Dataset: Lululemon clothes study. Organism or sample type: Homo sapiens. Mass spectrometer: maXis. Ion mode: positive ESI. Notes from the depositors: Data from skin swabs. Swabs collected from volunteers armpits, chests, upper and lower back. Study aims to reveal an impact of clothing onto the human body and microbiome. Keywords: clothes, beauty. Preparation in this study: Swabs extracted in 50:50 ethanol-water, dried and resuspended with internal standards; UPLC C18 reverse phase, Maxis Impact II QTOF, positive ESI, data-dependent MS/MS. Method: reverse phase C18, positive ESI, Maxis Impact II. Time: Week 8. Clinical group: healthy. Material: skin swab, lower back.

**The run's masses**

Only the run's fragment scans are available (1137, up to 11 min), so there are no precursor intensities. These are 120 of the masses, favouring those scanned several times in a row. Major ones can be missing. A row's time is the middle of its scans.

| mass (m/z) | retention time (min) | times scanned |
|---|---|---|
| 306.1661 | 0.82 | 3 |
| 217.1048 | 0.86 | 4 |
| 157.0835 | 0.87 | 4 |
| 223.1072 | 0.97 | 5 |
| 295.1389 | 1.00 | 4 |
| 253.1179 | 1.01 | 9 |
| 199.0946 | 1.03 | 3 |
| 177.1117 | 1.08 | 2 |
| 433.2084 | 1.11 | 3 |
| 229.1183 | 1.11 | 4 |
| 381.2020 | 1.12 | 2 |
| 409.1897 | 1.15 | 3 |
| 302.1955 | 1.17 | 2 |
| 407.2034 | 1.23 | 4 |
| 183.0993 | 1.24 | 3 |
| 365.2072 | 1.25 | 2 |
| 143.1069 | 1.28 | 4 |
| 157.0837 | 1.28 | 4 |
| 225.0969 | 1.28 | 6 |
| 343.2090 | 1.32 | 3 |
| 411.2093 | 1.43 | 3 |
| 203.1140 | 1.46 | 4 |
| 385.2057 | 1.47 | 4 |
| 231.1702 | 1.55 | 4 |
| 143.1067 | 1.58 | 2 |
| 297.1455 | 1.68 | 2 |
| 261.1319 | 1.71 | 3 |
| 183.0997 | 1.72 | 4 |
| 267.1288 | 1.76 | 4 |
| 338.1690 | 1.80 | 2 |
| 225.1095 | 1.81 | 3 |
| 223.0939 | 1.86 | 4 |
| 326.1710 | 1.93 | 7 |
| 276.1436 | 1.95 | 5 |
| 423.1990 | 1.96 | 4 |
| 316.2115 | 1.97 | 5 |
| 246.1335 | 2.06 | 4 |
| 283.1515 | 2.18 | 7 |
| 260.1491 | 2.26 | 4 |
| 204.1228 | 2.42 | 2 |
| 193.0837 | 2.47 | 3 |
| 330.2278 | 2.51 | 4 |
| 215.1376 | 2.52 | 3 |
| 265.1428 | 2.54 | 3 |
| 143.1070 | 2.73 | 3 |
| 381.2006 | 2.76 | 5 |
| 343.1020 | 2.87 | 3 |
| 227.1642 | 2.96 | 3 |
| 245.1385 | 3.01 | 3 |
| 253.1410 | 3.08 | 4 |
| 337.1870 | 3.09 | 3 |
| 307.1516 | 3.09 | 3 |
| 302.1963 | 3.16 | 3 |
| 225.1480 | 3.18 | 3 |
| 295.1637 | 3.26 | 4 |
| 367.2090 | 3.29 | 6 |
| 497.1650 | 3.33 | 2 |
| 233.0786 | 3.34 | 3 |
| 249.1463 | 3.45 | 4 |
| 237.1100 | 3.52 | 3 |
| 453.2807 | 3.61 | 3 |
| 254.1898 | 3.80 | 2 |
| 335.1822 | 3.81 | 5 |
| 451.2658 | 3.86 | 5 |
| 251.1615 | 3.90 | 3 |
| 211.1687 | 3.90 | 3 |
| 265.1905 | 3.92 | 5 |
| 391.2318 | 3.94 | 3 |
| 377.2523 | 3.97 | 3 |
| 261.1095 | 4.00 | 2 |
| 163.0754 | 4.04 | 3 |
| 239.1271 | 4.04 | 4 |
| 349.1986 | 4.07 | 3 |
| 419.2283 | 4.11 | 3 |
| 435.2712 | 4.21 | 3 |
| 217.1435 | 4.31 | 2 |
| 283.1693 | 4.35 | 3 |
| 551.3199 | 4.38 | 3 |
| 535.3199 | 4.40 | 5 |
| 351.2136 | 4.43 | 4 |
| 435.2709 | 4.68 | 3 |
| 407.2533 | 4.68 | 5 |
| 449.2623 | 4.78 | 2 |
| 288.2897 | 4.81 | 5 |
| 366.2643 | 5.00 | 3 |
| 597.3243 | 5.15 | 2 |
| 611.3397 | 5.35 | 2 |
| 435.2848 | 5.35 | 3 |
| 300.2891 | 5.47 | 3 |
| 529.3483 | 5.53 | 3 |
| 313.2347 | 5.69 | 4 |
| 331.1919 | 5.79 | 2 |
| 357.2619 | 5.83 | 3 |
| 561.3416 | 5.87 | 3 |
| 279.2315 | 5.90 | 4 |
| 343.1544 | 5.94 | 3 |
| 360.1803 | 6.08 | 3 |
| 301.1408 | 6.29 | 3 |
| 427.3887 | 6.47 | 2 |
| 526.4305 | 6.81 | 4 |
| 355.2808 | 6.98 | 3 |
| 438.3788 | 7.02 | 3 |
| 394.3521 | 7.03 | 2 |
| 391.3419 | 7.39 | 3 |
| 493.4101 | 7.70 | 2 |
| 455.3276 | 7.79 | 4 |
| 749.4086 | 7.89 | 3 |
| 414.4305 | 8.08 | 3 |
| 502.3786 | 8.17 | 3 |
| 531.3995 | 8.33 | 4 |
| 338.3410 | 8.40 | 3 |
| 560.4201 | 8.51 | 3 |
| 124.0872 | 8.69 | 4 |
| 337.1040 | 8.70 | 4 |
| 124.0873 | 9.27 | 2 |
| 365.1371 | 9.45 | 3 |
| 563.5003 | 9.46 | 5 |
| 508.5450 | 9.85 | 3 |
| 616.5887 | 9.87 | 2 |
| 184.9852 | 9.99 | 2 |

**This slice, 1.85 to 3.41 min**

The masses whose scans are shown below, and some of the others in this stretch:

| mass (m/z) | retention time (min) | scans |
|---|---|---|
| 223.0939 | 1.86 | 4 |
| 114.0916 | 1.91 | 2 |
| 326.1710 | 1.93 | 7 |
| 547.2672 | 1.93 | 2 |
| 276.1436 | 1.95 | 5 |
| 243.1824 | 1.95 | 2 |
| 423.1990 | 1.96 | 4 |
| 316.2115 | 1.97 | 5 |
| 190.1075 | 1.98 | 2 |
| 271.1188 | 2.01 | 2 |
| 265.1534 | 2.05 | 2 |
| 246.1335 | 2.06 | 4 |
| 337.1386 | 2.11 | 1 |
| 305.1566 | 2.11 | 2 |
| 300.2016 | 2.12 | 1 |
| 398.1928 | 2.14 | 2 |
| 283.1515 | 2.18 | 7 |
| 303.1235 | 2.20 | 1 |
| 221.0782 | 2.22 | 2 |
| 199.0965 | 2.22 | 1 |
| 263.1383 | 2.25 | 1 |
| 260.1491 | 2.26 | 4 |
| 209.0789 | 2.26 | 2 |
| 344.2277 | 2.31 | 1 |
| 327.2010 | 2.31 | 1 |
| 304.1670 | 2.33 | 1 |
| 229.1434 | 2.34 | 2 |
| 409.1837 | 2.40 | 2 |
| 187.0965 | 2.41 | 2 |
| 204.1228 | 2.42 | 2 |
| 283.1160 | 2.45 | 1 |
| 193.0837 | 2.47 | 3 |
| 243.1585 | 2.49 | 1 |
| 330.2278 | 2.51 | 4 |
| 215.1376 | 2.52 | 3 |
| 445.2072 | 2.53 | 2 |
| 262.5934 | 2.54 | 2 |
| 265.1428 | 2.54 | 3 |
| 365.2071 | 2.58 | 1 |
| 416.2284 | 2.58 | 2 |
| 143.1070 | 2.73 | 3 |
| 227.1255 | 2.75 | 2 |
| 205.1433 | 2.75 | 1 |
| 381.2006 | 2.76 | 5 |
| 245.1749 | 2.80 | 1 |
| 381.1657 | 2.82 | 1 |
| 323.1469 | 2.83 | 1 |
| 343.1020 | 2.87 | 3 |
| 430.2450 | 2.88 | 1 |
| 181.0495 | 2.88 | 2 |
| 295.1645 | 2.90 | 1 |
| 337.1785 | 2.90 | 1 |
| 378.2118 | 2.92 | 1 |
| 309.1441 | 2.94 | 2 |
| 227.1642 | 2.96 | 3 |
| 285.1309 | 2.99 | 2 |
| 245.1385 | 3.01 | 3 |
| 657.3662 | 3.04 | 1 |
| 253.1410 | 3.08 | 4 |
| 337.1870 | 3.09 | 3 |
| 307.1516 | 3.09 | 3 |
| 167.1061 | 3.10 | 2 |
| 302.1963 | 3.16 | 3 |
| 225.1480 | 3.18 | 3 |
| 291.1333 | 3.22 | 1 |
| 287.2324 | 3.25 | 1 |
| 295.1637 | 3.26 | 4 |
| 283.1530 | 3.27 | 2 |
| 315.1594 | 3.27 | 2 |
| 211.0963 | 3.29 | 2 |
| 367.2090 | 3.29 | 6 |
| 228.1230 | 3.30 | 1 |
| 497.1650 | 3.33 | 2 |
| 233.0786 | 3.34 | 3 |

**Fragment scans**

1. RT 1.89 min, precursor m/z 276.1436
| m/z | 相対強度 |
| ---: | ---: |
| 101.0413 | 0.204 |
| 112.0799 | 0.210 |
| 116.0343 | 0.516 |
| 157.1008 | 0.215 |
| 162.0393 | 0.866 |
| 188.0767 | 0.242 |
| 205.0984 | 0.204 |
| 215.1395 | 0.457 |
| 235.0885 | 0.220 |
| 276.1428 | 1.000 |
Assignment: Formula: undetermined. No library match.

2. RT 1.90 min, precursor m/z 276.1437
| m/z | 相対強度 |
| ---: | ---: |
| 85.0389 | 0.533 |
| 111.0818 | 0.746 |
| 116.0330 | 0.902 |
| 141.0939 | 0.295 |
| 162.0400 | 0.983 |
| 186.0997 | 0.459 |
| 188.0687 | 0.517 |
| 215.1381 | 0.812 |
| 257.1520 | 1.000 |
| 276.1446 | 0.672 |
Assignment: Small ions: 116.0330 C4H6NO3+, 85.0389 C3H5N2O+. Formula: undetermined. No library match.

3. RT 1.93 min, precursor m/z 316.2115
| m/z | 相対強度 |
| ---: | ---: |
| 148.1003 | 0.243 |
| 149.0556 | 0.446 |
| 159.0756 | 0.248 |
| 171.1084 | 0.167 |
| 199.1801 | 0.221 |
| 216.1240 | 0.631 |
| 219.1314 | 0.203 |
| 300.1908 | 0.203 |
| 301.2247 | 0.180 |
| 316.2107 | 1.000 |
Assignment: Tentative composition C16H30NO5+. A better scan would help confirm this. Some main peaks are unassigned, so the spectrum may be mixed.

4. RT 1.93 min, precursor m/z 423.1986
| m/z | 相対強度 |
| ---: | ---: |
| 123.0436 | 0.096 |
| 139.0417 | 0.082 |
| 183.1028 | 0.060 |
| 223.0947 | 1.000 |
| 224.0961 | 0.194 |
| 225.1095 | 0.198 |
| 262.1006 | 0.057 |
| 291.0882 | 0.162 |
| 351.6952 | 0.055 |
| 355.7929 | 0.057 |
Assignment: Tentative composition C20H32NaO8+. Confidence 0.86.
Annotated peaks: 183.1028: C10H15O3+; 225.1095: C10H18NaO4+

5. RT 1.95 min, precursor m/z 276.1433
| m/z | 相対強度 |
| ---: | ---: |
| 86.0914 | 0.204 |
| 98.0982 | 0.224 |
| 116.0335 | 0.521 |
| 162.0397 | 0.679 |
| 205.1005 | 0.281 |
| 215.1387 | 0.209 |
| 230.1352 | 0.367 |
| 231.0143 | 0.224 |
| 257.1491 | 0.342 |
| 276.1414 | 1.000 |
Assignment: Small ions: 116.0335 C4H6NO3+, 98.0982 C6H12N+. Formula: undetermined. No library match.

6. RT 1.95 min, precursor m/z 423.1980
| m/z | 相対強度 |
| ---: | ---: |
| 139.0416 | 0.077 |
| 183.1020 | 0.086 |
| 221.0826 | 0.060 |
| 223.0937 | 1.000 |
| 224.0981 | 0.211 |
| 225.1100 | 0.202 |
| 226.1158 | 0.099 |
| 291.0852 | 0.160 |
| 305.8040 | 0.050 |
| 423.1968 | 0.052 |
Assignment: Tentative composition C20H32NaO8+. A better scan would help confirm this. Confidence 0.84.
Annotated peaks: 183.1020: C10H15O3+; 221.0826: C12H13O4+; 223.0937: C10H16NaO4+; 291.0852: C13H16NaO6+; 423.1968: C20H32NaO8+ precursor

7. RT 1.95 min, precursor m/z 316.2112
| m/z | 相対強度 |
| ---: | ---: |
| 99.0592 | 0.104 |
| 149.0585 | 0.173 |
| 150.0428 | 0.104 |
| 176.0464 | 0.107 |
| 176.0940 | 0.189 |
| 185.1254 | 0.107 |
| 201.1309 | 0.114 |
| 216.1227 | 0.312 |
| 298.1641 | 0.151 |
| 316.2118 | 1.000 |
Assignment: Tentative composition C16H30NO5+. A better scan would help confirm this.

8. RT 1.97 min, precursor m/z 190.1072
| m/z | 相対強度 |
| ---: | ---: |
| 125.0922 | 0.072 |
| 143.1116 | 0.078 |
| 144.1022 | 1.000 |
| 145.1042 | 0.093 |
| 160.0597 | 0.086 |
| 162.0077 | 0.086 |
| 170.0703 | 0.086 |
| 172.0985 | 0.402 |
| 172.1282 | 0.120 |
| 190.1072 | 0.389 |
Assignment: The ion is C8H16NO4+. A better scan would help confirm this. Confidence 0.98.
Annotated peaks: 144.1022: C7H14NO2+; 160.0597: C6H10NO4+; 172.0985: C8H14NO3+; 190.1072: C8H16NO4+ precursor

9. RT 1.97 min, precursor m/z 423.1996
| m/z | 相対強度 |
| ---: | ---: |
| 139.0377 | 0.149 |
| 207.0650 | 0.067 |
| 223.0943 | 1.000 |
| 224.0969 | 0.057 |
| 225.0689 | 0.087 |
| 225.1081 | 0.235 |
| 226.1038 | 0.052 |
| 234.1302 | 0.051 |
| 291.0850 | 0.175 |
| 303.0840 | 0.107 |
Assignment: Tentative composition C20H32NaO8+. A better scan would help confirm this. Confidence 0.84.
Annotated peaks: 225.1081: C10H18NaO4+; 291.0850: C13H16NaO6+

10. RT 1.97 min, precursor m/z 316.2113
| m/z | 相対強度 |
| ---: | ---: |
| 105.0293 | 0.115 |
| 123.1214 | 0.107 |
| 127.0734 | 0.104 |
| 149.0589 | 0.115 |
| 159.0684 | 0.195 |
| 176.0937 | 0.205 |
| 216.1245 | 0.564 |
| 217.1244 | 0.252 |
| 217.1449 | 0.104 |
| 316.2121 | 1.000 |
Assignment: Ion C16H30NO5+, likely [M+H]+ of C16H29NO5; structure open.

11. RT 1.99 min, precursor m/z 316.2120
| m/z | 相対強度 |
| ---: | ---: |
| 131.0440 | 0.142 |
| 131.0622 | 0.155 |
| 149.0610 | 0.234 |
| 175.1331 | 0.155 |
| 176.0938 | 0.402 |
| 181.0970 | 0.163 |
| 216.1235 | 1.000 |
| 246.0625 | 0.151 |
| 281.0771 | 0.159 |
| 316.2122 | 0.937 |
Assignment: Tentative composition C16H30NO5+. A better scan would help confirm this.

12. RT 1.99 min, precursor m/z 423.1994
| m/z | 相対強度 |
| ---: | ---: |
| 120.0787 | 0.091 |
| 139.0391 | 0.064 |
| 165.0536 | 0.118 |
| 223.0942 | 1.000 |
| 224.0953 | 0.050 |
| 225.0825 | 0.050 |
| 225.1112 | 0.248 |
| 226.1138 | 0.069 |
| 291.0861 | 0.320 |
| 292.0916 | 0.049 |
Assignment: Tentative composition C20H32NaO8+. Confidence 0.86.
Annotated peaks: 139.0391: C7H7O3+; 291.0861: C13H16NaO6+

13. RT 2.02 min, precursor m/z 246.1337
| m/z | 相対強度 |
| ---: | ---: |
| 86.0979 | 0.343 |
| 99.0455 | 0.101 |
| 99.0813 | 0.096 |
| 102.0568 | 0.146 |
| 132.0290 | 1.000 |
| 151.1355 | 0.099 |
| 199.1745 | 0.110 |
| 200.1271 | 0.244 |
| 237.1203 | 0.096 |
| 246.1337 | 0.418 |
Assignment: Tentative composition C11H20NO5+. A better scan would help confirm this. Confidence 0.67.
Annotated peaks: 86.0979: C5H12N+; 99.0455: C5H7O2+; 99.0813: C6H11O+; 102.0568: C4H8NO2+; 132.0290: C4H6NO4+; 200.1271: C10H18NO3+; 246.1337: C11H20NO5+ precursor

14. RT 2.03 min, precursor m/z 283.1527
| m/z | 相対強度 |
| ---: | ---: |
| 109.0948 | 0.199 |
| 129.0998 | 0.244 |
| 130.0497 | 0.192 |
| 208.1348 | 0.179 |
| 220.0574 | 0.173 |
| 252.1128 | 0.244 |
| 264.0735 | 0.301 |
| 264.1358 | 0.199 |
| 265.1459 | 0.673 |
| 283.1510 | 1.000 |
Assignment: Losses from the precursor: CH5N to 252.1128. Formula: undetermined. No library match.

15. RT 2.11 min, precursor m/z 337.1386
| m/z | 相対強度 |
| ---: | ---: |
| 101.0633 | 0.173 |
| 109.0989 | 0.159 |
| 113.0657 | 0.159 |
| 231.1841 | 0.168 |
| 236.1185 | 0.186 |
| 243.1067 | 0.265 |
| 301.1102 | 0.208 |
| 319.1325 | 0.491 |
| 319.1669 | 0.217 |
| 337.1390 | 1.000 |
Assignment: Tentative composition C16H21N2O6+. The call may need more than this one scan.

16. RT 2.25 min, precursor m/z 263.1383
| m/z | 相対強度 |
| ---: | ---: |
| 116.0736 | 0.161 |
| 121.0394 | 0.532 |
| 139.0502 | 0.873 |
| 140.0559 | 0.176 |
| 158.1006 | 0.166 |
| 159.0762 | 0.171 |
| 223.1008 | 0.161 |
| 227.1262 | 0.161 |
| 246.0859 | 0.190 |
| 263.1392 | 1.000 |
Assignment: Tentative composition C14H19N2O3+.

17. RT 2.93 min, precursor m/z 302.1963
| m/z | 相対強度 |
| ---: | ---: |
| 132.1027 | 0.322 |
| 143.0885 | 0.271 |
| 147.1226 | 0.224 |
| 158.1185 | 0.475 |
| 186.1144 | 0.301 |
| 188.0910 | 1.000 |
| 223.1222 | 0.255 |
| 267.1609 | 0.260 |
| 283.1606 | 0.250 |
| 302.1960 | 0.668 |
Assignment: Tentative composition C15H28NO5+.

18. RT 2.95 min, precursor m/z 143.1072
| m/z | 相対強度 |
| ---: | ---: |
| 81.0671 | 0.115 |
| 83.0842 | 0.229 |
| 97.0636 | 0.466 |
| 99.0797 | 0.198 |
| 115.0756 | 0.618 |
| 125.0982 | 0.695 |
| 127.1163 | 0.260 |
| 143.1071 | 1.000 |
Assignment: Ion C8H15O2+, likely [M+H]+ of C8H14O2; structure open. Confidence 0.99.
Chance of each structure for C8H14O2 [M+H]+: ethyl 2-hexenoate, CCCC=CC(=O)OCC 0.39; Ethyl 5-hexenoate, C=CCCCC(=O)OCC 0.14; CCCC1CCCC(=O)O1 0.07; gamma-Octanolactone, CCCCC1CCC(=O)O1 0.05; not listed 0.35
Annotated peaks: 83.0842: C6H11+; 97.0636: C6H9O+; 99.0797: C6H11O+; 115.0756: C6H11O2+; 143.1071: C8H15O2+ precursor

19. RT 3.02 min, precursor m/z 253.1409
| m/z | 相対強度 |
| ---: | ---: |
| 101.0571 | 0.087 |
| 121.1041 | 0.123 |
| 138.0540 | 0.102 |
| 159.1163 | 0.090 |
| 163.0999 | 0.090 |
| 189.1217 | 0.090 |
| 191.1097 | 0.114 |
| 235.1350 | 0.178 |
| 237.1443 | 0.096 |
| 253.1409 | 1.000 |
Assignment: Tentative composition C12H22NaO4+. A better scan would help confirm this.

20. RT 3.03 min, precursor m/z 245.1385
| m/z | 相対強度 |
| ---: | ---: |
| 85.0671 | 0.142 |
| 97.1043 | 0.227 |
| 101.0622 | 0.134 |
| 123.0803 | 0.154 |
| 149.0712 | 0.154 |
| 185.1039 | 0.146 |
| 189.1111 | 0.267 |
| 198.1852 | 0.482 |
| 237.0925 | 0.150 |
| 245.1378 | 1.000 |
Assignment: Tentative composition C12H21O5+. A better scan would help confirm this. Some main peaks are unassigned, so the spectrum may be mixed.

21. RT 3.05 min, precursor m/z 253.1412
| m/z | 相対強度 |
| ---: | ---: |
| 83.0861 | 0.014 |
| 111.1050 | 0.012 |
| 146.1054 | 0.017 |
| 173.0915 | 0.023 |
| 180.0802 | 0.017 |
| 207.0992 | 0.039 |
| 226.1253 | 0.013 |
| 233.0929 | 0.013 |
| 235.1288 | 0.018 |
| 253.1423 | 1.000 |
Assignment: Tentative composition C12H22NaO4+. A better scan would help confirm this.

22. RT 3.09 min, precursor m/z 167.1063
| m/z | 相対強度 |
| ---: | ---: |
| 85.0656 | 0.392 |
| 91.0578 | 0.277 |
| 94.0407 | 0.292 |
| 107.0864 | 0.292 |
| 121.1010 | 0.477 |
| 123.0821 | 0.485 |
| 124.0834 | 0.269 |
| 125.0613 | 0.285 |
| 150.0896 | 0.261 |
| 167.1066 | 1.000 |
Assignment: Ion C10H15O2+, likely [M+H]+ of C10H14O2; structure open. Confidence 0.82.
Chance of each structure for C10H14O2 [M+H]+: C=C(C)C1CC(=O)C2(C)OC2C1 0.16; 6-Oxocamphor, CC12C(=O)CC(CC1=O)C2(C)C 0.06; 1,9-dimethyl-2-oxabicyclo[3.2.2]non-3-en-7-one, CC1CC2(C)OC=CC1CC2=O 0.05; not listed 0.73
Annotated peaks: 85.0656: C5H9O+; 107.0864: C8H11+; 121.1010: C9H13+; 123.0821: C8H11O+; 125.0613: C7H9O2+; 167.1066: C10H15O2+ precursor

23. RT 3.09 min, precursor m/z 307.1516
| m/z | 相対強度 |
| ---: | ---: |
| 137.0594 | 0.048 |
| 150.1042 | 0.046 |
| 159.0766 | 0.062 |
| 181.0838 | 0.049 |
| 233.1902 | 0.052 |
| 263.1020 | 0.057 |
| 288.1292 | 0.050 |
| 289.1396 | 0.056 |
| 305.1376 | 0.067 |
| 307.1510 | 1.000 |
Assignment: Tentative composition C17H23O5+. A better scan would help confirm this.

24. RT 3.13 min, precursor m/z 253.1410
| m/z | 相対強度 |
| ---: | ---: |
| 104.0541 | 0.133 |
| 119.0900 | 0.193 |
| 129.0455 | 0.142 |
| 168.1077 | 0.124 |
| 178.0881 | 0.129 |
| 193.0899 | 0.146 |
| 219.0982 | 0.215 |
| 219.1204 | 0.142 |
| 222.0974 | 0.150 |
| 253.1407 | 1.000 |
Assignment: Tentative composition C12H22NaO4+. A better scan would help confirm this. Some main peaks are unassigned, so the spectrum may be mixed.

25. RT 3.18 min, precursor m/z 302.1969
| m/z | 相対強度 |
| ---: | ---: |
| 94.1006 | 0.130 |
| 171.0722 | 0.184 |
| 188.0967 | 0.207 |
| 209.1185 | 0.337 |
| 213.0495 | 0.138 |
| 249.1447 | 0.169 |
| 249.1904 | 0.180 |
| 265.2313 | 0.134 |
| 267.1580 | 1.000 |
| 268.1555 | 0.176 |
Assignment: Tentative composition C15H28NO5+. Some main peaks are unassigned, so the spectrum may be mixed.

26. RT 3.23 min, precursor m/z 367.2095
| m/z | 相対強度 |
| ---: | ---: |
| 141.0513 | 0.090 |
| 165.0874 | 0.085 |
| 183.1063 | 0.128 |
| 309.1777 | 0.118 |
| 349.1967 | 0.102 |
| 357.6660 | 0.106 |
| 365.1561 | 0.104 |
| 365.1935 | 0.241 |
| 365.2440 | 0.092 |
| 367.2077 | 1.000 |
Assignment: Tentative composition C18H32NaO6+. Another ion of the same compound would help confirm this.

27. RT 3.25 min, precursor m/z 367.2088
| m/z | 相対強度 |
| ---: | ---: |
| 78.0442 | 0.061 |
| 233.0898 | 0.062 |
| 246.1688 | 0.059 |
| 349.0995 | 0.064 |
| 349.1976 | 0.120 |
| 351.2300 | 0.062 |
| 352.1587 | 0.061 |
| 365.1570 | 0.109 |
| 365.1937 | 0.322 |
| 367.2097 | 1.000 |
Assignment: Tentative composition C18H32NaO6+.

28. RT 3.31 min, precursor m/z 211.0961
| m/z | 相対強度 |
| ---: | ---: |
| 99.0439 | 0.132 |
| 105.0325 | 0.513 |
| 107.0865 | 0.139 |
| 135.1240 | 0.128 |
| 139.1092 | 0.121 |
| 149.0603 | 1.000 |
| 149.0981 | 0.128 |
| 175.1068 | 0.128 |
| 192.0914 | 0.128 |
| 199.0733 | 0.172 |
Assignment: Ion C11H15O4+, likely [M+H]+ of C11H14O4; structure open. Confidence 0.79.
Chance of each structure for C11H14O4 [M+H]+: 2-(2-Hydroxyethoxy)ethyl benzoate, O=C(OCCOCCO)c1ccccc1 0.38; 2-(methoxymethoxy)ethyl benzoate, COCOCCOC(=O)c1ccccc1 0.03; not listed 0.59
Annotated peaks: 99.0439: C5H7O2+; 105.0325: C7H5O+; 107.0865: C8H11+; 149.0603: C9H9O2+; 149.0981: C10H13O+

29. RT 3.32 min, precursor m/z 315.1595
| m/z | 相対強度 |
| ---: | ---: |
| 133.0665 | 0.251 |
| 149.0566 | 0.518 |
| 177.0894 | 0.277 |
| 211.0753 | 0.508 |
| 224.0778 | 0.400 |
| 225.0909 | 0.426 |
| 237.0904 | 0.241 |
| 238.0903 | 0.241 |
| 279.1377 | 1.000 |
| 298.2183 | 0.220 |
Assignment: The ion is C19H23O4+. Some main peaks are unassigned, so the spectrum may be mixed.

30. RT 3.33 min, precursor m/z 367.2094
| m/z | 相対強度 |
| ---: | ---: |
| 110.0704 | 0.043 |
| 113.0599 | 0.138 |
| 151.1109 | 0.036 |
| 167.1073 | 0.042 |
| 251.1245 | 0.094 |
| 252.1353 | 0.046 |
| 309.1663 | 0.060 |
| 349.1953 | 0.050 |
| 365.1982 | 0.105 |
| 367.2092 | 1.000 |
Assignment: Tentative composition C18H32NaO6+. Another ion of the same compound would help confirm this. Confidence 0.66.
Annotated peaks: 113.0599: C6H9O2+; 167.1073: C10H15O2+; 251.1245: C12H20NaO4+; 349.1953: C18H30NaO5+; 367.2092: C18H32NaO6+ precursor

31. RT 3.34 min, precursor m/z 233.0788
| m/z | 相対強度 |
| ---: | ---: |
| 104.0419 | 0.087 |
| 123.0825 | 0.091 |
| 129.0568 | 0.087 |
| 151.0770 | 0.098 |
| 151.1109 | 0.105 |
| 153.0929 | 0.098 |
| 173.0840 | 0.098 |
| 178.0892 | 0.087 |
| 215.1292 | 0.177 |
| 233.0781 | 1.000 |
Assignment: Appears at about the same time as scan 28, and together they fit one molecule, C11H14O4, as [M+H]+ there and [M+Na]+ here. So this ion is probably C11H14NaO4+.

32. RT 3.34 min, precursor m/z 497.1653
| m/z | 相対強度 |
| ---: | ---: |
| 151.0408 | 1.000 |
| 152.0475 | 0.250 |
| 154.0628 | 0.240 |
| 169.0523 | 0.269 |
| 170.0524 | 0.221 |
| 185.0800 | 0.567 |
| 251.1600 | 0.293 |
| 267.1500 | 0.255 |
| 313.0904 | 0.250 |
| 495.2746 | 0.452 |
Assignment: Tentative composition C23H29O12+. Some main peaks are unassigned, so the spectrum may be mixed.

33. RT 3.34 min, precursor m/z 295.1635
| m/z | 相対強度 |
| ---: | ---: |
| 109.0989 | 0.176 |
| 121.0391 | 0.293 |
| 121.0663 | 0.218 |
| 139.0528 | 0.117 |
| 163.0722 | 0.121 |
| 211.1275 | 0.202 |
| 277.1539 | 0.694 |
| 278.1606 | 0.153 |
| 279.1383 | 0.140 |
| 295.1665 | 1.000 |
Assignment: Losses from the precursor: H2O to 277.1539. Tentative formulas, best first: C15H23N2O4+ 0.64. If right, neutral C15H22N2O4, [M+H]+. Under C15H23N2O4+: fragments: 277.1539 C15H21N2O3+, 163.0722 C5H11N2O4+, 139.0528 C11H7+, 121.0663 C8H9O+, 121.0391 C6H5N2O+. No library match.

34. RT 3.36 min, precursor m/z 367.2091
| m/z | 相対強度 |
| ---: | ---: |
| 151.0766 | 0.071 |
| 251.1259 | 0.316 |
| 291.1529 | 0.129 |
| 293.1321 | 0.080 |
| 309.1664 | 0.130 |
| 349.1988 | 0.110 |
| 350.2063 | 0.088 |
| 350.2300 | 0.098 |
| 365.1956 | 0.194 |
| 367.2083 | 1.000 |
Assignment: Tentative composition C18H32NaO6+. The call may need more than this one scan.

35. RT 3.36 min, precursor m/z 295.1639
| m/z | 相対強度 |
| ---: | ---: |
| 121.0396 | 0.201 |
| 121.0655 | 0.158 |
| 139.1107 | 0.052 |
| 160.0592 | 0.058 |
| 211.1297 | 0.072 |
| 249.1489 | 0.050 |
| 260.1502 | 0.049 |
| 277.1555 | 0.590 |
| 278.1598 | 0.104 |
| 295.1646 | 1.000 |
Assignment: Losses from the precursor: H2O to 277.1555. Tentative formulas, best first: C15H23N2O4+ 0.90. If right, neutral C15H22N2O4, [M+H]+. Under C15H23N2O4+: assigned ions: 277.1555 C15H21N2O3+, 160.0592 C6H10NO4+, 139.1107 C9H15O+, 121.0655 C8H9O+, 121.0396 C6H5N2O+. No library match.

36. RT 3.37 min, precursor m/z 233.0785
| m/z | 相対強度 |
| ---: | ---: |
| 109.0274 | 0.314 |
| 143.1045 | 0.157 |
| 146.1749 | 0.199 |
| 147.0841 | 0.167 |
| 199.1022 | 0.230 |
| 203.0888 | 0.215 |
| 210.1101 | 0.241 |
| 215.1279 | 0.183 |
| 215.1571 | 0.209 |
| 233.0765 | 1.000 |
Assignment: Appears at about the same time as scan 28, and the two masses fit one molecule, C11H14O4, as [M+H]+ there and [M+Na]+ here. The ion is then C11H14NaO4+.

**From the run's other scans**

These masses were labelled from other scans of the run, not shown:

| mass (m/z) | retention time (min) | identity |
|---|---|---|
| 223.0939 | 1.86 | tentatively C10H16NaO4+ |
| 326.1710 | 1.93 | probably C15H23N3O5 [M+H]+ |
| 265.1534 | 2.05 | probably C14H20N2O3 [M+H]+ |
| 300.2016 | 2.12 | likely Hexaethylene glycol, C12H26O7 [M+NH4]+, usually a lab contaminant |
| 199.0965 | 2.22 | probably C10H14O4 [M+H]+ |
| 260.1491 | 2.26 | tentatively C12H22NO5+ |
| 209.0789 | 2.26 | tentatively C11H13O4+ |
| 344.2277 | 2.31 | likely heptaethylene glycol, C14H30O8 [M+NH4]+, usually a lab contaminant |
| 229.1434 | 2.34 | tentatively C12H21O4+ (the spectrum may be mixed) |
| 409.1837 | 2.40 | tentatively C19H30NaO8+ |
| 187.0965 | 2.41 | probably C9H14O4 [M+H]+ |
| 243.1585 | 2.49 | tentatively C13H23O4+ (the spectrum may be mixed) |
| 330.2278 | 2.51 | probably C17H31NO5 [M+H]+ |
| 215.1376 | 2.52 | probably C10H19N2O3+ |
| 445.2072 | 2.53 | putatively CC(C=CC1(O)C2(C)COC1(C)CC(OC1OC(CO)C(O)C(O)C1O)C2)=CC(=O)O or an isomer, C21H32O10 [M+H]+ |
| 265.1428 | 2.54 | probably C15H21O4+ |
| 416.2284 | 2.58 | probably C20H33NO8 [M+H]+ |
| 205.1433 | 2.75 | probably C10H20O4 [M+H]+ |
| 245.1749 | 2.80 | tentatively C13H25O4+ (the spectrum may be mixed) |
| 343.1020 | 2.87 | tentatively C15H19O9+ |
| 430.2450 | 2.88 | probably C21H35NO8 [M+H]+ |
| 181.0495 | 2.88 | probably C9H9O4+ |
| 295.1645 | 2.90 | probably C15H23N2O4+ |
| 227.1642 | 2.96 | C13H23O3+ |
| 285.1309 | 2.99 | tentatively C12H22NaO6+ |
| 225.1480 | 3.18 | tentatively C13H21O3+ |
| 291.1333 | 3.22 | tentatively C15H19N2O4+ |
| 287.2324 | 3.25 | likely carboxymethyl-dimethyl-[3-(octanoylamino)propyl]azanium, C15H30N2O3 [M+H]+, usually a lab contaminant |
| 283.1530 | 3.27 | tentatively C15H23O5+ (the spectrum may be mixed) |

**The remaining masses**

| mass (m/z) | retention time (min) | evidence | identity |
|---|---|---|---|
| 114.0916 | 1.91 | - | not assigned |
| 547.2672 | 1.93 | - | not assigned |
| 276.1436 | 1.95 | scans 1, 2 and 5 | not assigned |
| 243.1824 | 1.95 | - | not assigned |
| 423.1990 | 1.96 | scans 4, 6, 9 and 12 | tentatively C20H32NaO8+ |
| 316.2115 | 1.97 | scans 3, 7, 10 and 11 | probably C16H29NO5 [M+H]+ |
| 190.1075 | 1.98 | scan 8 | probably C8H16NO4+ |
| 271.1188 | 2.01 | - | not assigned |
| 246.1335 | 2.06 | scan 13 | tentatively C11H20NO5+ |
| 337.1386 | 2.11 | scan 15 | tentatively C16H21N2O6+ |
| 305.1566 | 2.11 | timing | probably [M+Na]+ of the molecule that gives 300.2016 (likely Hexaethylene glycol), usually a lab contaminant |
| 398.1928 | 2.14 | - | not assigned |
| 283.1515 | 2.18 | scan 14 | not assigned |
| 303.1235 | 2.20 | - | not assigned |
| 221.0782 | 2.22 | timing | probably [M+Na]+ of the molecule that gives 199.0965 (C10H14O4) |
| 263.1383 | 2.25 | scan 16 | tentatively C14H19N2O3+ |
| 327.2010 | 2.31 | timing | probably [M+H]+ of the molecule that gives 344.2277 (likely heptaethylene glycol), usually a lab contaminant |
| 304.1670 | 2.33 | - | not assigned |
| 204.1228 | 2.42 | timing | probably [M+NH4]+ of the molecule that gives 187.0965 (C9H14O4) |
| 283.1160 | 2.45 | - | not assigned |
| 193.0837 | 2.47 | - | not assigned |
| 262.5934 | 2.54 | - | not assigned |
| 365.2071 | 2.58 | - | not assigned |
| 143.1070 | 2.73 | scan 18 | probably C8H14O2 [M+H]+ |
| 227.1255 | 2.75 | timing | probably [M+Na]+ of the molecule that gives 205.1433 (C10H20O4) |
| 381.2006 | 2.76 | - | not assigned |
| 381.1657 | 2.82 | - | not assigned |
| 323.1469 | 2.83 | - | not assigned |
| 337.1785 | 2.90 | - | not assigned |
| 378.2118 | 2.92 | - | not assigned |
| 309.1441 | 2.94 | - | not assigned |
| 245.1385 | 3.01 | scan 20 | tentatively C12H21O5+ (the spectrum may be mixed) |
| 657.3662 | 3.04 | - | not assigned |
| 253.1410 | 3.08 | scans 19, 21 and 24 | tentatively C12H22NaO4+ |
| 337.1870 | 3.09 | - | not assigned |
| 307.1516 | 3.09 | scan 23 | tentatively C17H23O5+ |
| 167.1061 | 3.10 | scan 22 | probably C10H14O2 [M+H]+ |
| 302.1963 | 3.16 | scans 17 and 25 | tentatively C15H28NO5+ |
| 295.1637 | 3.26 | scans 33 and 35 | not assigned |
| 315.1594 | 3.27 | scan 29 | probably C19H23O4+ (the spectrum may be mixed) |
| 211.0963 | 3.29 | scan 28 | probably C11H14O4 [M+H]+ |
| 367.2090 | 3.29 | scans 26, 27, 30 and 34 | tentatively C18H32NaO6+ |
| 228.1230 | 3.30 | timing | probably [M+NH4]+ of the molecule that gives 211.0963 (C11H14O4) |
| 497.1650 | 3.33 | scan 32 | tentatively C23H29O12+ (the spectrum may be mixed) |
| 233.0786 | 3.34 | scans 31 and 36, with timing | probably [M+Na]+ of the molecule that gives 211.0963 (C11H14O4) |

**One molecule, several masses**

- At 2.12 min, 2 masses probably come from one molecule, likely Hexaethylene glycol (C12H26O7), usually a lab contaminant: 300.2016 [M+NH4]+ and 305.1566 [M+Na]+.
- At 2.22 min, 2 masses probably come from one molecule, C10H14O4: 199.0965 [M+H]+ and 221.0782 [M+Na]+.
- At 2.31 min, 2 masses probably come from one molecule, likely heptaethylene glycol (C14H30O8), usually a lab contaminant: 344.2277 [M+NH4]+ and 327.2010 [M+H]+.
- At 2.41 min, 2 masses probably come from one molecule, C9H14O4: 187.0965 [M+H]+ and 204.1228 [M+NH4]+.
- At 2.75 min, 2 masses probably come from one molecule, C10H20O4: 205.1433 [M+H]+ and 227.1255 [M+Na]+.
- At 3.29 min, 3 masses probably come from one molecule, C11H14O4: 211.0963 [M+H]+, 233.0786 [M+Na]+ and 228.1230 [M+NH4]+.